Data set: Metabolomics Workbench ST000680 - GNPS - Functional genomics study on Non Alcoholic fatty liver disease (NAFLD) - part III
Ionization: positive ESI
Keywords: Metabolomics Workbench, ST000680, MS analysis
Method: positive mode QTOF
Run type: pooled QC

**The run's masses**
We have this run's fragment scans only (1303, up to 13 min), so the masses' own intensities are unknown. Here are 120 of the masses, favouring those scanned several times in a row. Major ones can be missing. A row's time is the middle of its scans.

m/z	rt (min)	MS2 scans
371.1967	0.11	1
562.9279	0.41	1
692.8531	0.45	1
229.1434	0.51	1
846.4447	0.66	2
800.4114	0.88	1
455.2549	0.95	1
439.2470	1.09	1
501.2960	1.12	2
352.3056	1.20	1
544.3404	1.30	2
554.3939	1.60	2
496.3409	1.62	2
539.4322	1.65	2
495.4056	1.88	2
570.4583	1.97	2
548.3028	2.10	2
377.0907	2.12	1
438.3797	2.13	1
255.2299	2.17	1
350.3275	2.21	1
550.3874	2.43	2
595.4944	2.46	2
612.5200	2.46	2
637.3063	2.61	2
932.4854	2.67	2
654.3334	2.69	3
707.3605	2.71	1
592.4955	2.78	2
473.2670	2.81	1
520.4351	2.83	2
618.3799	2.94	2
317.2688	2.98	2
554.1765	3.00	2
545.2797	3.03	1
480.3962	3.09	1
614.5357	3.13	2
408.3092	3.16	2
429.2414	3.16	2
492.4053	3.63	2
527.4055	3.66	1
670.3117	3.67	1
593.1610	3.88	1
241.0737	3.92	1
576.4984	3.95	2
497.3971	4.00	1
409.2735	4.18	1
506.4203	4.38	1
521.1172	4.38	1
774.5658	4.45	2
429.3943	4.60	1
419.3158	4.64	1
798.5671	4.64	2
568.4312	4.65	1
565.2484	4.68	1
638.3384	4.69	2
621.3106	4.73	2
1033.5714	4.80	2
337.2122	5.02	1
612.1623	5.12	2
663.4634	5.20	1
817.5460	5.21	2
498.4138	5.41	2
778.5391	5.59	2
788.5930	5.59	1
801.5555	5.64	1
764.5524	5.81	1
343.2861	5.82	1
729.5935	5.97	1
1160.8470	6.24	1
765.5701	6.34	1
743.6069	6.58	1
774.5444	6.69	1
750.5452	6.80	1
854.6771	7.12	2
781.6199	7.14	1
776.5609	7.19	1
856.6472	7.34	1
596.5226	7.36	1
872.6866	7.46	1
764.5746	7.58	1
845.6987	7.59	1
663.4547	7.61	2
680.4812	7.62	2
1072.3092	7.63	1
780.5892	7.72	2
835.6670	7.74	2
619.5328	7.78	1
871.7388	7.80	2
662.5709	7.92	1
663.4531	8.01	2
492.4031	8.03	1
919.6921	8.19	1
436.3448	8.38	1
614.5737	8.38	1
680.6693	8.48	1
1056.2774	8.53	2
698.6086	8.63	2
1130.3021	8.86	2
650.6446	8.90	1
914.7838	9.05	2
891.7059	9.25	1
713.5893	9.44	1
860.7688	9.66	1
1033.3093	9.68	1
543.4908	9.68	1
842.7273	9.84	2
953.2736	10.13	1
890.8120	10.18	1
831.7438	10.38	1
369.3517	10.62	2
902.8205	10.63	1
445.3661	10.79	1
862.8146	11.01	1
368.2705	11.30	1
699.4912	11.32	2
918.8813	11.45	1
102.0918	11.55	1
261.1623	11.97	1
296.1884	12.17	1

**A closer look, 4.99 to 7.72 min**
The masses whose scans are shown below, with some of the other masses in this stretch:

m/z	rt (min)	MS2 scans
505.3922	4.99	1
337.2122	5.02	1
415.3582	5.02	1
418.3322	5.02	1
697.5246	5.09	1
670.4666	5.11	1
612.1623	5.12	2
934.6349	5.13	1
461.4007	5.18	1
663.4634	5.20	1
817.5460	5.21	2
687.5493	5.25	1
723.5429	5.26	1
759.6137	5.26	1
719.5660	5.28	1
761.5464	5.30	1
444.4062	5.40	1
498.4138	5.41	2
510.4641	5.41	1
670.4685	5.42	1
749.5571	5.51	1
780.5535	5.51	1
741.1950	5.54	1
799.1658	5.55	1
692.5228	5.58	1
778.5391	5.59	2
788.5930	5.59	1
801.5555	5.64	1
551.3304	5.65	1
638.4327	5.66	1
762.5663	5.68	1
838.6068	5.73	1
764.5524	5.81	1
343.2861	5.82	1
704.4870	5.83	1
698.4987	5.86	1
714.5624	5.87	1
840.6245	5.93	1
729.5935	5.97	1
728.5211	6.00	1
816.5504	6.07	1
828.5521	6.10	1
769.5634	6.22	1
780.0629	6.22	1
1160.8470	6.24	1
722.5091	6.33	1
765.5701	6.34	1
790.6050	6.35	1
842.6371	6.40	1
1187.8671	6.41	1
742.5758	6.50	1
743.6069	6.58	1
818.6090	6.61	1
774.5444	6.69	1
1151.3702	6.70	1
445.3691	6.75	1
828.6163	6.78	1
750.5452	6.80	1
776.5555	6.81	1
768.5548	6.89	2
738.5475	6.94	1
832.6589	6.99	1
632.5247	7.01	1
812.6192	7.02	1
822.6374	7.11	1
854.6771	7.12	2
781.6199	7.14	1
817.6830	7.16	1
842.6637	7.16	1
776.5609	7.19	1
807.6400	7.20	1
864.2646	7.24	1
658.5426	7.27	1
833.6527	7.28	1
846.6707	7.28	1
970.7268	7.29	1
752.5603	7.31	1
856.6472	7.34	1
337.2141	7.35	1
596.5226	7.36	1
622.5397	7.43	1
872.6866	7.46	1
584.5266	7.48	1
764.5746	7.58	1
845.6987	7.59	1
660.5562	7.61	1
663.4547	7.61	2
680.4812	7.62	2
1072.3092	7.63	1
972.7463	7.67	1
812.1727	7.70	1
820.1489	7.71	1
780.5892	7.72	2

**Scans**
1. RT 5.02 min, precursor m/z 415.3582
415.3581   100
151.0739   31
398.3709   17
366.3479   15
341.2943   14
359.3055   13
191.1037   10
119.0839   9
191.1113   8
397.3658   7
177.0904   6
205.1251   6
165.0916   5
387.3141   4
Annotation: Fragments with one fitting formula: 165.0916 C10H13O2+.

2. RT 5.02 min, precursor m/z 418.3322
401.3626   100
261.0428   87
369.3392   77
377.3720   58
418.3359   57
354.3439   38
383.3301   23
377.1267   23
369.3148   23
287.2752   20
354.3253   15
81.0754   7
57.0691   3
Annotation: Best ion formula, uncertain: C26H44NO3+. This ion alone may not settle the call.

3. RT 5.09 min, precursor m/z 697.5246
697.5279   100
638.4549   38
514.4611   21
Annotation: Best ion formula, uncertain: C37H75N2NaO6P+. A better scan would help confirm this.

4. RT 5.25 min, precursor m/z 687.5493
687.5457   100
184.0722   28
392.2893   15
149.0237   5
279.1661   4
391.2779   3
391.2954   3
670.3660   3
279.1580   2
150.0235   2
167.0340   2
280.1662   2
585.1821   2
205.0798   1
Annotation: C38H76N2O6P+; most likely C38H75N2O6P as [M+H]+. No structure assigned.
Assigned peaks: 149.0237 C8H5O3+; 184.0722 C5H15NO4P+; 280.1662 C12H27NO4P+; 391.2954 C21H44O4P+; 687.5457 precursor

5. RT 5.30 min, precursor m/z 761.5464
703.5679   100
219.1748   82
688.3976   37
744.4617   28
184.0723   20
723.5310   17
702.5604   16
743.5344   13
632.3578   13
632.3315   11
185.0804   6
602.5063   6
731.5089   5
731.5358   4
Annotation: Best ion formula, uncertain: C40H78N2O9P+.

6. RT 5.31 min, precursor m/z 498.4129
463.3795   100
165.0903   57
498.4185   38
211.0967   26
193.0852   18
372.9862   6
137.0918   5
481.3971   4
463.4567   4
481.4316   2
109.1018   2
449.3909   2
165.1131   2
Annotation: C29H56NO5+; most likely C29H52O5 as [M+NH4]+. No structure assigned.
Assigned peaks: 165.0903 C10H13O2+; 193.0852 C11H13O3+; 211.0967 C11H15O4+; 463.3795 C29H51O4+; 498.4185 precursor

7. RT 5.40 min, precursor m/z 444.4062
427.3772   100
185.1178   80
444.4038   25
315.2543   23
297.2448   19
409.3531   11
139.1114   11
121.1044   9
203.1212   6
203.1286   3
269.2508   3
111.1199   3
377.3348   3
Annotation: C26H54NO4+; most likely C26H50O4 as [M+NH4]+. No structure assigned.
Assigned peaks: 139.1114 C9H15O+; 185.1178 C10H17O3+; 315.2543 C18H35O4+; 427.3772 C26H51O4+; 444.4038 precursor

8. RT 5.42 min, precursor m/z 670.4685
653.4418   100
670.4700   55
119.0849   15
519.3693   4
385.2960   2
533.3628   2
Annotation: Best ion formula, uncertain: C40H64NO7+.
Assigned peaks: 119.0849 C9H11+; 519.3693 C31H51O6+; 653.4418 C40H61O7+; 670.4700 precursor

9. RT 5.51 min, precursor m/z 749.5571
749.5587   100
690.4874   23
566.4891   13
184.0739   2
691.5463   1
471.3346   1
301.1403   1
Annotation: Composition C41H79N2NaO6P+; not identified further.

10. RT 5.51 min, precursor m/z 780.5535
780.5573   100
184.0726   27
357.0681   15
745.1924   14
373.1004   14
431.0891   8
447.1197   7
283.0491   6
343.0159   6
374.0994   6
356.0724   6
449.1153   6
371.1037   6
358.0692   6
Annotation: Level 3: PC 36:5 | C44H78NO8P | [M+H]+. Sum composition; the individual chains are not resolved.
Assigned peaks: 184.0726 C5H15NO4P+; 371.1037 C20H20O5P+; 374.0994 C15H21NO8P+; 780.5573 precursor

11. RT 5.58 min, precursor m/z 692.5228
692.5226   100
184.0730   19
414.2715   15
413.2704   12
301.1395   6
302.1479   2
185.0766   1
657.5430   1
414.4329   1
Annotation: Level 3: PC 29:0 | C37H74NO8P | [M+H]+. Only the total of carbons and double bonds is known.
Assigned peaks: 184.0730 C5H15NO4P+; 301.1395 C11H26O7P+; 692.5226 precursor

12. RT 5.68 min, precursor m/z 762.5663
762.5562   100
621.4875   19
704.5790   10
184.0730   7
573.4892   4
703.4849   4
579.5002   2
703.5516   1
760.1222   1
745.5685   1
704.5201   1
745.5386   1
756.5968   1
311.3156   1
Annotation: Tentatively the lipid PS O-35:1 (C41H80NO9P, [M+H]+).
Assigned peaks: 184.0730 C5H15NO4P+; 621.4875 C34H70O7P+; 704.5201 C38H75NO8P+; 745.5386 C41H78O9P+; 762.5562 precursor

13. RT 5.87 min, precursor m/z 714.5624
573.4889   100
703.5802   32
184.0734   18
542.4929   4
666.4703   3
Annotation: Best ion formula, uncertain: C38H79N2NaO6P+. What was isolated is the M+1 isotope of that ion.

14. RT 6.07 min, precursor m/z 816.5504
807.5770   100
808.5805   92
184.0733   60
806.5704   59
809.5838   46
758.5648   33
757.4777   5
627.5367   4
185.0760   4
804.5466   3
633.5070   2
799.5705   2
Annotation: Best ion formula, uncertain: C45H80NNaO8P+. This ion alone may not settle the call.

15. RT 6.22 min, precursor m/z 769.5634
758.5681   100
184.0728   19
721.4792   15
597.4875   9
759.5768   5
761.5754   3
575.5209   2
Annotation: Best ion formula, uncertain: C41H83KN2O6P+. This ion alone may not settle the call. Much of the strong signal is not assigned to this ion.

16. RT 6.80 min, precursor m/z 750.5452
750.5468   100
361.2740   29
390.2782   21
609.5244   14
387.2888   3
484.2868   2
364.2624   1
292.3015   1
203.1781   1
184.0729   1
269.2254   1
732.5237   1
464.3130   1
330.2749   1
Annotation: C43H77NO7P+; most likely C43H76NO7P as [M+H]+. No structure assigned.
Assigned peaks: 361.2740 C23H37O3+; 387.2888 C25H39O3+; 609.5244 C41H69O3+; 750.5468 precursor

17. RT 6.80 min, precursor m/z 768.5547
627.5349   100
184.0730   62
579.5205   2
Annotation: Composition C43H79NO8P+; not identified further.
Assigned peaks: 184.0730 C5H15NO4P+; 627.5349 C41H71O4+

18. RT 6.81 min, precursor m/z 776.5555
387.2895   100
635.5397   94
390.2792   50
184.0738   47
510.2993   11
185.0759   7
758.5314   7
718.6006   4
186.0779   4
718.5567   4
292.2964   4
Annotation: Composition C45H79NO7P+; not identified further.
Assigned peaks: 184.0738 C5H15NO4P+; 387.2895 C25H39O3+; 390.2792 C27H36NO+; 510.2993 C27H45NO6P+; 635.5397 C43H71O3+

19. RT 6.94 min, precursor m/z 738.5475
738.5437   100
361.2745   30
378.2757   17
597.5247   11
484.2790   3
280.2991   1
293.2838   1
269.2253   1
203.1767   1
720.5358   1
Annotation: C42H77NO7P+; most likely C42H76NO7P as [M+H]+. No structure assigned.
Assigned peaks: 280.2991 C19H38N+; 293.2838 C20H37O+; 361.2745 C23H37O3+; 378.2757 C19H41NO4P+; 484.2790 C25H43NO6P+; 597.5247 C40H69O3+; 738.5437 precursor

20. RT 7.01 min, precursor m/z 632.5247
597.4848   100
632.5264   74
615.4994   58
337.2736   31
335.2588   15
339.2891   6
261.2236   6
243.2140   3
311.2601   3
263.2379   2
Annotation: DG 18:2_18:3, C39H66O5, [M+NH4]+; diacylglycerol by its class-specific fragments.
Assigned peaks: 335.2588 C21H35O3+; 337.2736 C21H37O3+; 339.2891 C21H39O3+; 597.4848 C39H65O4+; 615.4994 C39H67O5+; 632.5264 precursor

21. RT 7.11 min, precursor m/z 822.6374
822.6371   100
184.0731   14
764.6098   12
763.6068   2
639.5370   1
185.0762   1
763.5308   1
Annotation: Level 3: PC O-40:5 | C48H88NO7P | [M+H]+.
Assigned peaks: 184.0731 C5H15NO4P+; 764.6098 C46H85O6P+•; 822.6371 precursor

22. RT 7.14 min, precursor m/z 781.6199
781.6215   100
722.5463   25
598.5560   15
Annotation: C43H87N2NaO6P+; most likely C43H87N2O6P as [M+Na]+. No structure assigned.
Assigned peaks: 598.5560 C40H72NO2+; 722.5463 C40H78NNaO6P+; 781.6215 precursor

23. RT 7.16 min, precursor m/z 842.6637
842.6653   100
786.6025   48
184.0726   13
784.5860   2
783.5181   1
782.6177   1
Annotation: C48H93NO8P+; most likely C48H92NO8P as [M+H]+. No structure assigned.
Assigned peaks: 184.0726 C5H15NO4P+; 786.6025 C44H85NO8P+; 842.6653 precursor

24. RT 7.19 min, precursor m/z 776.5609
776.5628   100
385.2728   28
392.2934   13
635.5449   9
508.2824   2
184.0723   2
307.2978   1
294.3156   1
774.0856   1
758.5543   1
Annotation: Composition C45H79NO7P+; not identified further.
Assigned peaks: 184.0723 C5H15NO4P+; 508.2824 C27H43NO6P+; 776.5628 precursor

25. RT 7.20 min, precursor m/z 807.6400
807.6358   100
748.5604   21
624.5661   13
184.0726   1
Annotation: Lipid SM 40:2;O2 (C45H89N2O6P, [M+Na]+); chains and positions are not fixed.
Assigned peaks: 624.5661 C40H75NNaO2+; 748.5604 C42H80NNaO6P+; 807.6358 precursor

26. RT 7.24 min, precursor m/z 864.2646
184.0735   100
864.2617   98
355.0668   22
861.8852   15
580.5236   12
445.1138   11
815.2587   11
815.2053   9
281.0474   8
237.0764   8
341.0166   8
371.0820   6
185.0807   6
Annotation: Likely siloxane background ion. A better scan would help confirm this.

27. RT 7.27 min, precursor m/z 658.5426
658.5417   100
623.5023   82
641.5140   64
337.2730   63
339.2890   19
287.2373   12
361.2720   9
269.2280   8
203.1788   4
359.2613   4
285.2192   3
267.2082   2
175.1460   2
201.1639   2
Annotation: diacylglycerol; DG 18:2_20:4; C41H68O5; [M+NH4]+.
Assigned peaks: 203.1788 C15H23+; 287.2373 C20H31O+; 337.2730 C21H37O3+; 339.2890 C21H39O3+; 361.2720 C23H37O3+; 623.5023 C41H67O4+; 641.5140 C41H69O5+; 658.5417 precursor

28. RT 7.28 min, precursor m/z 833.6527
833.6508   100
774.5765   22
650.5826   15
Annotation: Lipid SM 42:3;O2 (C47H91N2O6P, [M+Na]+); chains and positions are not fixed.
Assigned peaks: 774.5765 C44H82NNaO6P+; 833.6508 precursor

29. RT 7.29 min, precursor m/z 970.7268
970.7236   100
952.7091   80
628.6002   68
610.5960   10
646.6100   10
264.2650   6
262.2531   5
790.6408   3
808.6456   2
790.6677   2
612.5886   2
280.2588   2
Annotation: C54H100NO13+; most likely C54H99NO13 as [M+H]+. No structure assigned.
Assigned peaks: 262.2531 C18H32N+; 628.6002 C42H78NO2+; 646.6100 C42H80NO3+; 952.7091 C54H98NO12+; 970.7236 precursor

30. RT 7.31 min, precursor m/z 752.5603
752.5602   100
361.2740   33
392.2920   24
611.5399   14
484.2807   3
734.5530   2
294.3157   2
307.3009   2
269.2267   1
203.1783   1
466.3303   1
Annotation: Lipid PE O-38:5 (C43H78NO7P, [M+H]+); chains and positions are not fixed.
Assigned peaks: 269.2267 C20H29+; 294.3157 C20H40N+; 361.2740 C23H37O3+; 392.2920 C20H43NO4P+; 484.2807 C25H43NO6P+; 611.5399 C41H71O3+; 752.5602 precursor

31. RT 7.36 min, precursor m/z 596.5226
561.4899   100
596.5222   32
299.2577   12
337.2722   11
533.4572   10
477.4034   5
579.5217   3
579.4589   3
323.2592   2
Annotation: Best ion formula, uncertain: C36H70NO5+.
Assigned peaks: 299.2577 C18H35O3+; 337.2722 C21H37O3+; 533.4572 C34H61O4+; 561.4899 C36H65O4+; 596.5222 precursor

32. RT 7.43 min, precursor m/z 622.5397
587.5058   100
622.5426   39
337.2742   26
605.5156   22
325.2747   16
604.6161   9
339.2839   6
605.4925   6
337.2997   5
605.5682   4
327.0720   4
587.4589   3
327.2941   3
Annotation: Lipid: DG 17:1_18:2 (C38H68O5, [M+NH4]+).
Assigned peaks: 325.2747 C20H37O3+; 337.2742 C21H37O3+; 587.5058 C38H67O4+; 605.5156 C38H69O5+; 622.5426 precursor

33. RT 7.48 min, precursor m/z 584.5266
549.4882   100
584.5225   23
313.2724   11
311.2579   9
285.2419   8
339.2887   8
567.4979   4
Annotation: C35H70NO5+; most likely C35H66O5 as [M+NH4]+. No structure assigned.
Assigned peaks: 285.2419 C17H33O3+; 311.2579 C19H35O3+; 313.2724 C19H37O3+; 339.2887 C21H39O3+; 549.4882 C35H65O4+; 584.5225 precursor

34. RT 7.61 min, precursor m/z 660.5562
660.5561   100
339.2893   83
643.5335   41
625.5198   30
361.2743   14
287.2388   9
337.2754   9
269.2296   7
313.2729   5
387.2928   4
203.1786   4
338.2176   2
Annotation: Lipid: DG 18:1_20:4 (C41H70O5, [M+NH4]+).
Assigned peaks: 203.1786 C15H23+; 313.2729 C19H37O3+; 337.2754 C24H35N+•; 339.2893 C21H39O3+; 361.2743 C23H37O3+; 625.5198 C41H69O4+; 660.5561 precursor

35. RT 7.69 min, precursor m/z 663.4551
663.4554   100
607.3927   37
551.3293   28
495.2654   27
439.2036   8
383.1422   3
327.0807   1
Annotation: Tris(2,4-di-tert-butylphenyl)phosphate, C42H63O4P, [M+H]+, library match (level 2). SMILES CC(C)(C)c1ccc(OP(=O)(Oc2ccc(C(C)(C)C)cc2C(C)(C)C)Oc2ccc(C(C)(C)C)cc2C(C)(C)C)c(C(C)(C)C)c1.
Assigned peaks: 383.1422 C22H24O4P+; 439.2036 C26H32O4P+; 495.2654 C30H40O4P+; 551.3293 C34H48O4P+; 607.3927 C38H56O4P+; 663.4554 precursor

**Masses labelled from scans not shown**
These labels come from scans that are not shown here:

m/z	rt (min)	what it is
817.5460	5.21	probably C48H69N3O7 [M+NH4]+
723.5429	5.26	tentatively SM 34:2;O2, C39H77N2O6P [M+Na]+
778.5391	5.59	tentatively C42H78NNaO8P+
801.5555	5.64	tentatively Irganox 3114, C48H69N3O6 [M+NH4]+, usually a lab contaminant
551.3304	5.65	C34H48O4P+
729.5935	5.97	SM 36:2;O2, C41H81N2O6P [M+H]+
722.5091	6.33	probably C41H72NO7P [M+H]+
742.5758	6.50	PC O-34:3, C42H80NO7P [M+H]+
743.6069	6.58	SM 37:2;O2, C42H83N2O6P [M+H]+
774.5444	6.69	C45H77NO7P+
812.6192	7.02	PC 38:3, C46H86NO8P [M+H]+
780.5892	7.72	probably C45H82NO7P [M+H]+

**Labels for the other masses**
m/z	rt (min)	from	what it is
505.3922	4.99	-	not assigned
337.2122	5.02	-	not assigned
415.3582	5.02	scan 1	not assigned
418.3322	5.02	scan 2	tentatively C26H44NO3+
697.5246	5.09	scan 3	tentatively C37H75N2NaO6P+
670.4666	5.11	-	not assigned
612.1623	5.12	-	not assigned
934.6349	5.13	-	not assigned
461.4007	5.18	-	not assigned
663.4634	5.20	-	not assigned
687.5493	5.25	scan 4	probably C38H75N2O6P [M+H]+
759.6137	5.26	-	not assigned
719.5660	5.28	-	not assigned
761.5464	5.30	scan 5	tentatively C40H78N2O9P+
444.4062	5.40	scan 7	probably C26H50O4 [M+NH4]+
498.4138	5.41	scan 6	probably C29H52O5 [M+NH4]+
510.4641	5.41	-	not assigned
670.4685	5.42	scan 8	tentatively C40H64NO7+
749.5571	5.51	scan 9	probably C41H79N2NaO6P+
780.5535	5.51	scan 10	PC 36:5, C44H78NO8P [M+H]+
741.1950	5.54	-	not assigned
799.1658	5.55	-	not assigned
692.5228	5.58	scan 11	PC 29:0, C37H74NO8P [M+H]+
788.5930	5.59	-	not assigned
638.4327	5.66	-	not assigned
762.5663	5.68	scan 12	tentatively PS O-35:1, C41H80NO9P [M+H]+
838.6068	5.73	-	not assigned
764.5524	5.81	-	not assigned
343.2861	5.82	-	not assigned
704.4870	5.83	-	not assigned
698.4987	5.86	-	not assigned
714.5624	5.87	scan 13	perhaps an isotope peak of C38H79N2NaO6P+
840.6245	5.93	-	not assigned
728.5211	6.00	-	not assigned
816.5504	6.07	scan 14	tentatively C45H80NNaO8P+
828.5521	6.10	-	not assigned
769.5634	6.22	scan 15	tentatively C41H83KN2O6P+ (the spectrum may be mixed)
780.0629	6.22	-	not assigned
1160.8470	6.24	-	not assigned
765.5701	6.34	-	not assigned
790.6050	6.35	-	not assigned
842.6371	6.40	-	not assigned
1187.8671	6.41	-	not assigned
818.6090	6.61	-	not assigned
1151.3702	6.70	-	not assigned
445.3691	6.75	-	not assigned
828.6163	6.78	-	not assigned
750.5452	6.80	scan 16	probably C43H76NO7P [M+H]+
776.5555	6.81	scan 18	C45H79NO7P+
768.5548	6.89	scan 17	C43H79NO8P+
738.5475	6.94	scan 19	probably C42H76NO7P [M+H]+
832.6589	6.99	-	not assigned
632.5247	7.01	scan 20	DG 18:2_18:3, C39H66O5 [M+NH4]+
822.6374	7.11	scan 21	PC O-40:5, C48H88NO7P [M+H]+
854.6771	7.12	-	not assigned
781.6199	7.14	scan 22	probably C43H87N2O6P [M+Na]+
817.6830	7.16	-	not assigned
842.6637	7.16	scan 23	probably C48H92NO8P [M+H]+
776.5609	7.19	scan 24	C45H79NO7P+
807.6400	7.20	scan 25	SM 40:2;O2, C45H89N2O6P [M+Na]+
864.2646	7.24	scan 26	probably a siloxane background ion
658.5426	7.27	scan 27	DG 18:2_20:4, C41H68O5 [M+NH4]+
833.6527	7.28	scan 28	SM 42:3;O2, C47H91N2O6P [M+Na]+
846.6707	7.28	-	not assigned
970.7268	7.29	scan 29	probably C54H99NO13 [M+H]+
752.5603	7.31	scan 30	PE O-38:5, C43H78NO7P [M+H]+
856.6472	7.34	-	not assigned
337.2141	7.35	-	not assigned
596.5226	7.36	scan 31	tentatively C36H70NO5+
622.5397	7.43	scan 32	DG 17:1_18:2, C38H68O5 [M+NH4]+
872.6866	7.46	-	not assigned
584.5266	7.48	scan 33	probably C35H66O5 [M+NH4]+
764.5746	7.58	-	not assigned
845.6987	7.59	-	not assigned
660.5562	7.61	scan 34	DG 18:1_20:4, C41H70O5 [M+NH4]+
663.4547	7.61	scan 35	putatively Tris(2,4-di-tert-butylphenyl)phosphate, C42H63O4P [M+H]+, usually a lab contaminant
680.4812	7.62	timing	probably [M+NH4]+ of the molecule that gives 663.4547 (putatively Tris(2,4-di-tert-butylphenyl)phosphate), usually a lab contaminant
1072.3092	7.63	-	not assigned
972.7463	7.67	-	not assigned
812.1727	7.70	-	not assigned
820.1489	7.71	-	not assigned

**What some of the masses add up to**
- At 7.61 min, 2 masses probably come from one molecule, putatively Tris(2,4-di-tert-butylphenyl)phosphate (C42H63O4P), usually a lab contaminant: 663.4547 [M+H]+ and 680.4812 [M+NH4]+.